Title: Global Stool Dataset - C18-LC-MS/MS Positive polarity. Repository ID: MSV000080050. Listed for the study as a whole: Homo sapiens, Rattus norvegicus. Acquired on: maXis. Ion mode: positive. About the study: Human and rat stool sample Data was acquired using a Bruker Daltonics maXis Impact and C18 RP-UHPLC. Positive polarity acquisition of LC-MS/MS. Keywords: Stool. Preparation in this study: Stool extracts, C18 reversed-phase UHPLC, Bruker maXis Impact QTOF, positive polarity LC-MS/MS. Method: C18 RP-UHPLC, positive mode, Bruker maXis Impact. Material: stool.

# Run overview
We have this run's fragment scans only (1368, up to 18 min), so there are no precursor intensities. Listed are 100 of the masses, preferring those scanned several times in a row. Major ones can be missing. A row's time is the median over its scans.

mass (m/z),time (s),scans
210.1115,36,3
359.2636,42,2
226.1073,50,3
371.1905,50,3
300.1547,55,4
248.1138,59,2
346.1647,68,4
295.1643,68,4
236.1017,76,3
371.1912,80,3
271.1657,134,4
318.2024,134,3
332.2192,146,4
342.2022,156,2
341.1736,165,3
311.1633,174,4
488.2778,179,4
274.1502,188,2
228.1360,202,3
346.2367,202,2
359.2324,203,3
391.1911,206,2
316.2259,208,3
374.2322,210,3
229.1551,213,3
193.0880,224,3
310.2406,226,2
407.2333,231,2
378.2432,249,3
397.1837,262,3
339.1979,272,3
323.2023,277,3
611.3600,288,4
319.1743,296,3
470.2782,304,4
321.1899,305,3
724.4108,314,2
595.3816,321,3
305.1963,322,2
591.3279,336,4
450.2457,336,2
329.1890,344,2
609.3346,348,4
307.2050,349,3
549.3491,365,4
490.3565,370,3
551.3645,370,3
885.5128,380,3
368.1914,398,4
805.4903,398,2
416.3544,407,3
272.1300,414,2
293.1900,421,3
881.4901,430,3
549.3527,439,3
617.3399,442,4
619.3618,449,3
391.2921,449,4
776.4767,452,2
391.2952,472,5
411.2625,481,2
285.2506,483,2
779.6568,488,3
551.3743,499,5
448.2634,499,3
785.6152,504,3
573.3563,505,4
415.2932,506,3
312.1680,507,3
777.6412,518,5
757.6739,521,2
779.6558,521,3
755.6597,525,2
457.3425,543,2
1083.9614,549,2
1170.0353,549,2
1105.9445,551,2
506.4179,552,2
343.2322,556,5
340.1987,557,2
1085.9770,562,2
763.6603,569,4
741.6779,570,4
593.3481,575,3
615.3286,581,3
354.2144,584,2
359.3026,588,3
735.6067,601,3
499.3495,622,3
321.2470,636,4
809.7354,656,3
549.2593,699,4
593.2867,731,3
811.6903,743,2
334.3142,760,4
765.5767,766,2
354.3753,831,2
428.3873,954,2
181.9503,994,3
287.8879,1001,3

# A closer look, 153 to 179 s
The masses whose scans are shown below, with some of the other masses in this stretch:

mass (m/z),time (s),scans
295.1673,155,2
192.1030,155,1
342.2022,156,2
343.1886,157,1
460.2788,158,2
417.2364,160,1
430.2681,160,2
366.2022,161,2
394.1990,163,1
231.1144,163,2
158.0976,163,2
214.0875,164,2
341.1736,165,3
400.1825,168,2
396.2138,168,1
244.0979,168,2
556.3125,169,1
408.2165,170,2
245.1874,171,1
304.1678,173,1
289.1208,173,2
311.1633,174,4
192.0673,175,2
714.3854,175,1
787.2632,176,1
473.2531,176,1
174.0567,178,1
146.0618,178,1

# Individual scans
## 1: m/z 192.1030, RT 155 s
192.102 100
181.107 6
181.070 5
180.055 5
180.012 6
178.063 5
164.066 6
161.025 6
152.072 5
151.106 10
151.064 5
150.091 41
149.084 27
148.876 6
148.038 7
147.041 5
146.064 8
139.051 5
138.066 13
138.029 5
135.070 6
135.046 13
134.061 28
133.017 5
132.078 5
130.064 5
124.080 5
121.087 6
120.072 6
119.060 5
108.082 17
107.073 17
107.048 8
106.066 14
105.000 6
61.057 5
Tentative composition C11H14NO2+.

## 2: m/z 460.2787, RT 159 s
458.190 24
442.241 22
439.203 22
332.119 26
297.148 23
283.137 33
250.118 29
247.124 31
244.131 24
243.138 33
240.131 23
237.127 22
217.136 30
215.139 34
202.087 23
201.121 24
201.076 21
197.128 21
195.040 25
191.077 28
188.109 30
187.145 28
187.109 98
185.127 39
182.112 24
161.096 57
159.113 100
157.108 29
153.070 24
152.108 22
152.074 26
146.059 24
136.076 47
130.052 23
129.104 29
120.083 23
Tentative composition C20H38N5O7+. A better scan would help confirm this. (p = 0.62).
Annotated peaks:
  m/z 332.119 C11H18N5O7+
  m/z 250.118 C12H16N3O3+
  m/z 247.124 C17H15N2+
  m/z 243.138 C16H19O2+
  m/z 237.127 C17H17O+
  m/z 215.139 C10H19N2O3+
  m/z 202.087 C12H12NO2+
  m/z 197.128 C10H17N2O2+
  m/z 195.040 C8H7N2O4+
  m/z 191.077 C5H11N4O4+
  m/z 182.112 C5H16N3O4+
  m/z 161.096 C11H13O+
  m/z 159.113 C7H15N2O2+
  m/z 157.108 C6H13N4O+
  m/z 153.070 C12H9+
  m/z 146.059 C9H8NO+
  m/z 136.076 C8H10NO+

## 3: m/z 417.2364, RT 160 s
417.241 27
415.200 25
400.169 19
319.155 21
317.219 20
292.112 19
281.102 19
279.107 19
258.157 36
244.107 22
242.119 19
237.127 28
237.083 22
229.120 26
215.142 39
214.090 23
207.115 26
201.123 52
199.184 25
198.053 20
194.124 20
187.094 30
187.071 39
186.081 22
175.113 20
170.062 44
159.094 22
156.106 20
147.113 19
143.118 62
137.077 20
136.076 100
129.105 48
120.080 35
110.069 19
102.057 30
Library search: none. No confident formula. Small ions: 136.076 C8H10NO+, 120.080 C8H10N+. Often a marker: 136.076 (tyrosine immonium), 120.080 (phenylalanine immonium); isomers are possible.

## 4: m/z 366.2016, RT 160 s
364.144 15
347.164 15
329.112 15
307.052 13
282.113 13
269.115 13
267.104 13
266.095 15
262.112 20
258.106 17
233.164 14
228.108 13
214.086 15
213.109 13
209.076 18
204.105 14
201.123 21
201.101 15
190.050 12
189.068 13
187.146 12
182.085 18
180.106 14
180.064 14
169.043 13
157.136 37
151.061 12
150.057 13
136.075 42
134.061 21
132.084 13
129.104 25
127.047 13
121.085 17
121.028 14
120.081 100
Tentative composition C18H28N3O5+.

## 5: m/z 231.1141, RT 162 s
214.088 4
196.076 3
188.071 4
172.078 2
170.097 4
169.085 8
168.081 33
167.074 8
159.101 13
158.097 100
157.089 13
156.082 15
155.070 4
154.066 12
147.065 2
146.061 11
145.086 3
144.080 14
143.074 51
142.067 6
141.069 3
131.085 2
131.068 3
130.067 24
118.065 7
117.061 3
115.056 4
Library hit: Tetrahydroharman-3-carboxylic acid; C13H14N2O2; [M+H]+; CC1NC(C(=O)O)Cc2c1[nH]c1ccccc21. (Alkaloids and derivatives > Harmala alkaloids).
Annotated peaks:
  m/z 196.076 C13H10NO+ (loss of H2O + NH3)
  m/z 188.071 C11H10NO2+ (loss of C2H5N)
  m/z 170.097 C12H12N+ (loss of CH3NO2)
  m/z 168.081 C12H10N+ (loss of CH5NO2)
  m/z 158.097 C11H12N+ (loss of C2H3NO2)
  m/z 156.082 C11H10N+ (loss of C2H5NO2)
  m/z 154.066 C11H8N+ (loss of C2H7NO2)
  m/z 118.065 C8H8N+

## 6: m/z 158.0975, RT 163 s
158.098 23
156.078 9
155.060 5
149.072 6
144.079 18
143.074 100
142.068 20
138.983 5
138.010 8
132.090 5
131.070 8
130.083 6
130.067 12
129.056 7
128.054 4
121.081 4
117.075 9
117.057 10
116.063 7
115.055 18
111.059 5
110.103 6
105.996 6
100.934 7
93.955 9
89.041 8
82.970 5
Ion C11H12N+, likely [M+H]+ of C11H11N; structure open. A better scan would help confirm this. (p = 0.79).
Annotated peaks:
  m/z 158.098 C11H12N+ (precursor)
  m/z 115.055 C9H7+ (loss of C2H5N)

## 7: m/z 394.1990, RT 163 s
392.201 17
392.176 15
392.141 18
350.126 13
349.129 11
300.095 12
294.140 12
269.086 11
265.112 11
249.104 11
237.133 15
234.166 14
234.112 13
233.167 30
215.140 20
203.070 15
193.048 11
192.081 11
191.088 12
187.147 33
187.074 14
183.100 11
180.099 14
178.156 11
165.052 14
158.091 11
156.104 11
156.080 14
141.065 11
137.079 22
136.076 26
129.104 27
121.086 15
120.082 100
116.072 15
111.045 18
Tentative composition C19H28N3O6+. A better scan would help confirm this.

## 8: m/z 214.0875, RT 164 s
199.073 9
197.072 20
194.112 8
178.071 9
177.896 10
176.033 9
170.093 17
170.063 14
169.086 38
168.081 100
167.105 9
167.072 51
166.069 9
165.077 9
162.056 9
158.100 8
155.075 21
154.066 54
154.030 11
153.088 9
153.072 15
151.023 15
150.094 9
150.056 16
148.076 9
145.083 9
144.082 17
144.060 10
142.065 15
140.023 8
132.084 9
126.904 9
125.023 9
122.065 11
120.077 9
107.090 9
Comes out with scan 5, and the two masses fit one molecule, C13H14N2O2, as [M+H]+ there and [M+H-NH3]+ here. That would make the ion C13H12NO2+.

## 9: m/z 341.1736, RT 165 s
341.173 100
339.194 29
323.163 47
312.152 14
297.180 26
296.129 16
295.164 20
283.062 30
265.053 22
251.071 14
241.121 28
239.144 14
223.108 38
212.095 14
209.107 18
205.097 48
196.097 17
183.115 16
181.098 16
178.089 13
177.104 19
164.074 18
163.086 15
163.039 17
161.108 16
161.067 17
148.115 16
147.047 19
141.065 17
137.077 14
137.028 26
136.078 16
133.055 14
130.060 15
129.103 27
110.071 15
Tentative composition C16H25N2O6+. A better scan would help confirm this.

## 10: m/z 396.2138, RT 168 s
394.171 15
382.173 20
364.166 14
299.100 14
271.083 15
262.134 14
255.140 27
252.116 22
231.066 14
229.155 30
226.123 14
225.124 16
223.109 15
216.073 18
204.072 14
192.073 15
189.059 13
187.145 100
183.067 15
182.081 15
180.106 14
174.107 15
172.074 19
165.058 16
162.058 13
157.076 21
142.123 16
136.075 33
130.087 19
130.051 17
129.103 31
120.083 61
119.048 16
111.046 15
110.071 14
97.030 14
Tentative composition C19H30N3O6+. A better scan would help confirm this. (p = 0.68).
Candidates for C19H29N3O6 [M+H]+, with the chance of each:
  Thr-Ile-Tyr, CCC(C)C(NC(=O)C(N)C(C)O)C(=O)NC(Cc1ccc(O)cc1)C(=O)O 0.05
  Thr-Leu-Tyr, CC(C)CC(NC(=O)C(N)C(C)O)C(=O)NC(Cc1ccc(O)cc1)C(=O)O 0.05
  none of these 0.90
Annotated peaks:
  m/z 262.134 C17H16N3+
  m/z 229.155 C11H21N2O3+
  m/z 225.124 C11H17N2O3+
  m/z 223.109 C11H15N2O3+
  m/z 182.081 C9H12NO3+
  m/z 172.074 C11H10NO+
  m/z 157.076 C10H9N2+
  m/z 142.123 C8H16NO+
  m/z 136.075 C8H10NO+
  m/z 130.087 C6H12NO2+
  m/z 129.103 C6H13N2O+
  m/z 119.048 C8H7O+
  m/z 110.071 C5H8N3+

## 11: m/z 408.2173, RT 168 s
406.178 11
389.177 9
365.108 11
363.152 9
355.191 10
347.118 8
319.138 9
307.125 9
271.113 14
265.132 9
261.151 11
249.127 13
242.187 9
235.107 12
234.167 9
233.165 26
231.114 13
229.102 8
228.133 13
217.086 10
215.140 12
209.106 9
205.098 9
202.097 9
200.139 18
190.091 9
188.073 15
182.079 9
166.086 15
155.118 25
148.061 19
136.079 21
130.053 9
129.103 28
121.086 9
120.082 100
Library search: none. No confident formula. Small ions: 129.103 C6H13N2O+, 120.082 C8H10N+. Often a marker: 120.082 (phenylalanine immonium); isomers are possible.

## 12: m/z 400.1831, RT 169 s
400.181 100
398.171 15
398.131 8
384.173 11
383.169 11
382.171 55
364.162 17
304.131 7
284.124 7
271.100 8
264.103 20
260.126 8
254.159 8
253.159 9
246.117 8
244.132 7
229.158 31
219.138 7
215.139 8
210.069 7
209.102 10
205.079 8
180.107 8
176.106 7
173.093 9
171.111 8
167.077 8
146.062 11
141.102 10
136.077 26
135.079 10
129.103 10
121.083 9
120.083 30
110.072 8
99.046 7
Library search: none. Ranked ion formulas (unconfirmed): C22H24F2N3O2+, score 0.49. Mass differences fit H2O to 382.171, 2 H2O to 364.162.

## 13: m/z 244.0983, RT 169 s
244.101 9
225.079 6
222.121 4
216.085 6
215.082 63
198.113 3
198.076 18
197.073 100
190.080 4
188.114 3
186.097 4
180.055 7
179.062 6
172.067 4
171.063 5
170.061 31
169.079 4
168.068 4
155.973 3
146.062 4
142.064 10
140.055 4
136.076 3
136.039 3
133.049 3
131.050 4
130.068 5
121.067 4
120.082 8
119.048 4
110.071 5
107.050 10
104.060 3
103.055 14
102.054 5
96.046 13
Reads as metal adduct ion. (p = 0.61)

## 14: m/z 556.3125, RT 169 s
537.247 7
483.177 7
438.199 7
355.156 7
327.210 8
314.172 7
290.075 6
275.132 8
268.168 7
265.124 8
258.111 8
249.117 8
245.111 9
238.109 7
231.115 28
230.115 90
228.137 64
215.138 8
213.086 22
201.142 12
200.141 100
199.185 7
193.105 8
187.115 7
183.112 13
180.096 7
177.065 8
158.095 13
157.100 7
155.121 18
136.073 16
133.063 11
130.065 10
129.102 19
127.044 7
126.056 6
Tentative composition C24H42N7O8+. A better scan would help confirm this. (p = 0.64).
Candidates for C24H41N7O8 [M+H]+, with the chance of each:
  CCC(C)C(NC(=O)C(N)CC(N)=O)C(=O)NC(C(=O)N1CCCC1C(=O)NC(CC(N)=O)C(=O)O)C(C)C (in silico) 0.08
  CC(C)CC(NC(=O)C(N)CC(N)=O)C(=O)NC(C(=O)N1CCCC1C(=O)NC(CC(N)=O)C(=O)O)C(C)C (in silico) 0.03
  none of these 0.89
Annotated peaks:
  m/z 438.199 C19H28N5O7+
  m/z 355.156 C10H23N6O8+
  m/z 327.210 C13H31N2O7+
  m/z 268.168 C18H22NO+
  m/z 231.115 C18H15+
  m/z 228.137 C15H18NO+
  m/z 215.138 C10H19N2O3+
  m/z 213.086 C9H13N2O4+
  m/z 183.112 C9H15N2O2+
  m/z 180.096 C5H14N3O4+
  m/z 177.065 C9H9N2O2+
  m/z 158.095 C11H12N+
  m/z 157.100 C12H13+
  m/z 130.065 C9H8N+
  m/z 129.102 C6H13N2O+
  m/z 126.056 C6H8NO2+

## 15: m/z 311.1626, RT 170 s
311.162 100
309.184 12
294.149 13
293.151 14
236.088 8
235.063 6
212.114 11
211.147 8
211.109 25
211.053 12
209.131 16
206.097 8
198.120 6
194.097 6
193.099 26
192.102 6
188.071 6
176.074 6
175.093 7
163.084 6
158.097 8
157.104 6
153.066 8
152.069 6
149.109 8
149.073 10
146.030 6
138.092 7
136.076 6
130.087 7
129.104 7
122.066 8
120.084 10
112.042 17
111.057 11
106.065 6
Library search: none. No confident formula. Mass differences fit H2O to 293.151, C6H10O5 to 149.109. Small ions: 158.097 C11H12N+, 138.092 C8H12NO+, 136.076 C8H10NO+, 106.065 C7H8N+. Often a marker: 136.076 (tyrosine immonium); isomers are possible.

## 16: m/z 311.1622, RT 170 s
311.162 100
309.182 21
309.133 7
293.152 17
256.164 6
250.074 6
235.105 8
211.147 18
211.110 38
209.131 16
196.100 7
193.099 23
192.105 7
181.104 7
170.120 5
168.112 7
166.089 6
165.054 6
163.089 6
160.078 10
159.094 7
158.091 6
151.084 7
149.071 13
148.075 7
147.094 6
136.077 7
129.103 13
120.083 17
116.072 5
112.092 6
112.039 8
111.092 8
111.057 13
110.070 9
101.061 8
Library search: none. No confident formula. Mass differences fit H2O to 293.152. Small ions: 129.103 C6H13N2O+, 112.039 C5H6NO2+, 111.092 C6H11N2+, 101.061 C5H9O2+.

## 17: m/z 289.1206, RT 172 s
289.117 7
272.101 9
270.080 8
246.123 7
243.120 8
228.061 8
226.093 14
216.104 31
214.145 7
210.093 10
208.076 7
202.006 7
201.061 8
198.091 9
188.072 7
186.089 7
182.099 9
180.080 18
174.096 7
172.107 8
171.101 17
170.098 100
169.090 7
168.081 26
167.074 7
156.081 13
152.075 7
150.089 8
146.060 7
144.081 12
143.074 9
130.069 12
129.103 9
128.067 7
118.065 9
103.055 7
Composition C15H17N2O4+; not identified further. A better scan would help confirm this.

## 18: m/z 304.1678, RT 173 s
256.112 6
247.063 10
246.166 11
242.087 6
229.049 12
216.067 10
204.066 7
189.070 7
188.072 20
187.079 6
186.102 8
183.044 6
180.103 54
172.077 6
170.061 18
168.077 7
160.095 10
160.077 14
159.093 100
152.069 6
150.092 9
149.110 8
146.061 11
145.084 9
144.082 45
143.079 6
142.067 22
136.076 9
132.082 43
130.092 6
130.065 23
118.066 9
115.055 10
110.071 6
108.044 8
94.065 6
Tentative composition C16H22N3O3+. A better scan would help confirm this.

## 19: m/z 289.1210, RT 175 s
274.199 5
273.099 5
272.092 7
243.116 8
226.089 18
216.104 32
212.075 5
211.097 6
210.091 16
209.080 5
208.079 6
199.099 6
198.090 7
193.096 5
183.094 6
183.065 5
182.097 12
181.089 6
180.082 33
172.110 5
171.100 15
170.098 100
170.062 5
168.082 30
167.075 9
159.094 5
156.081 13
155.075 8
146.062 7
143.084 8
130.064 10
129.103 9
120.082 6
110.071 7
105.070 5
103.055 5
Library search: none. Ranked ion formulas (unconfirmed): C12H21N2O4S+, score 0.75. The first would be C12H20N2O4S as [M+H]+. If C12H21N2O4S+: fragment formulas: 272.092 C12H18NO4S+, 243.116 C11H19N2O2S+, 226.089 C11H16NO2S+, 216.104 C10H18NO2S+, 212.075 C10H14NO2S+, 209.080 C11H13O4+, 208.079 C11H14NOS+, 193.096 C10H13N2O2+, 183.094 C9H15N2S+, 183.065 C9H11O4+, 181.089 C7H17O3S+, 180.082 C10H14NS+, 170.098 C9H16NS+, 170.062 C8H12NOS+, 159.094 C7H15N2S+, 156.081 C11H10N+, 146.062 C6H12NOS+, 143.084 C11H11+, 130.064 C9H8N+, 105.070 C8H9+, 103.055 C8H7+.

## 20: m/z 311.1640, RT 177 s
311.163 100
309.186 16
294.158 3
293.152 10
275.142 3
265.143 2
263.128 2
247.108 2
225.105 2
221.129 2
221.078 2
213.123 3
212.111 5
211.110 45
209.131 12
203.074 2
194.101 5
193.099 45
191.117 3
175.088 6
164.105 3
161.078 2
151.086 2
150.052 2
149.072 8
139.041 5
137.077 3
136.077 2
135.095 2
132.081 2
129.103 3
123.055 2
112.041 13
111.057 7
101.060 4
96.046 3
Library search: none. No confident formula. Mass differences fit H2O to 293.152. Small ions: 96.046 C5H6NO+.

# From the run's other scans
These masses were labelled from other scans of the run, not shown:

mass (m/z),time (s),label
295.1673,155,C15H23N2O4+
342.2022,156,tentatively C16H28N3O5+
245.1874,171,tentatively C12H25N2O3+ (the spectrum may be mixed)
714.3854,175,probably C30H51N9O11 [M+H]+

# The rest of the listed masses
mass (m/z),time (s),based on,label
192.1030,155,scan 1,tentatively C11H14NO2+
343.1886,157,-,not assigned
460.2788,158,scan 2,tentatively C20H38N5O7+
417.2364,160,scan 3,not assigned
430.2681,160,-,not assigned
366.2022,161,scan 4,tentatively C18H28N3O5+
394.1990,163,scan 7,tentatively C19H28N3O6+
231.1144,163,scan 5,"putatively Tetrahydroharman-3-carboxylic acid, C13H14N2O2 [M+H]+"
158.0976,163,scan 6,probably C11H11N [M+H]+
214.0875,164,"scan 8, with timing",probably [M+H-NH3]+ of the molecule that gives 231.1144 (putatively Tetrahydroharman-3-carboxylic acid)
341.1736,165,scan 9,tentatively C16H25N2O6+
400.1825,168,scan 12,not assigned
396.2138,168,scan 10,tentatively C19H30N3O6+
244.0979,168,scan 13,probably a metal adduct ion
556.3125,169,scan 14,tentatively C24H42N7O8+
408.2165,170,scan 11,not assigned
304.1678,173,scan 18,tentatively C16H22N3O3+
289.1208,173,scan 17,probably C15H17N2O4+
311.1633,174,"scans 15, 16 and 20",not assigned
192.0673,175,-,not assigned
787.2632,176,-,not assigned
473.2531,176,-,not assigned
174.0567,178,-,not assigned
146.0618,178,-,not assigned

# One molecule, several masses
- At 163 s, 2 masses probably come from one molecule, putatively Tetrahydroharman-3-carboxylic acid (C13H14N2O2): 231.1144 [M+H]+ and 214.0875 [M+H-NH3]+.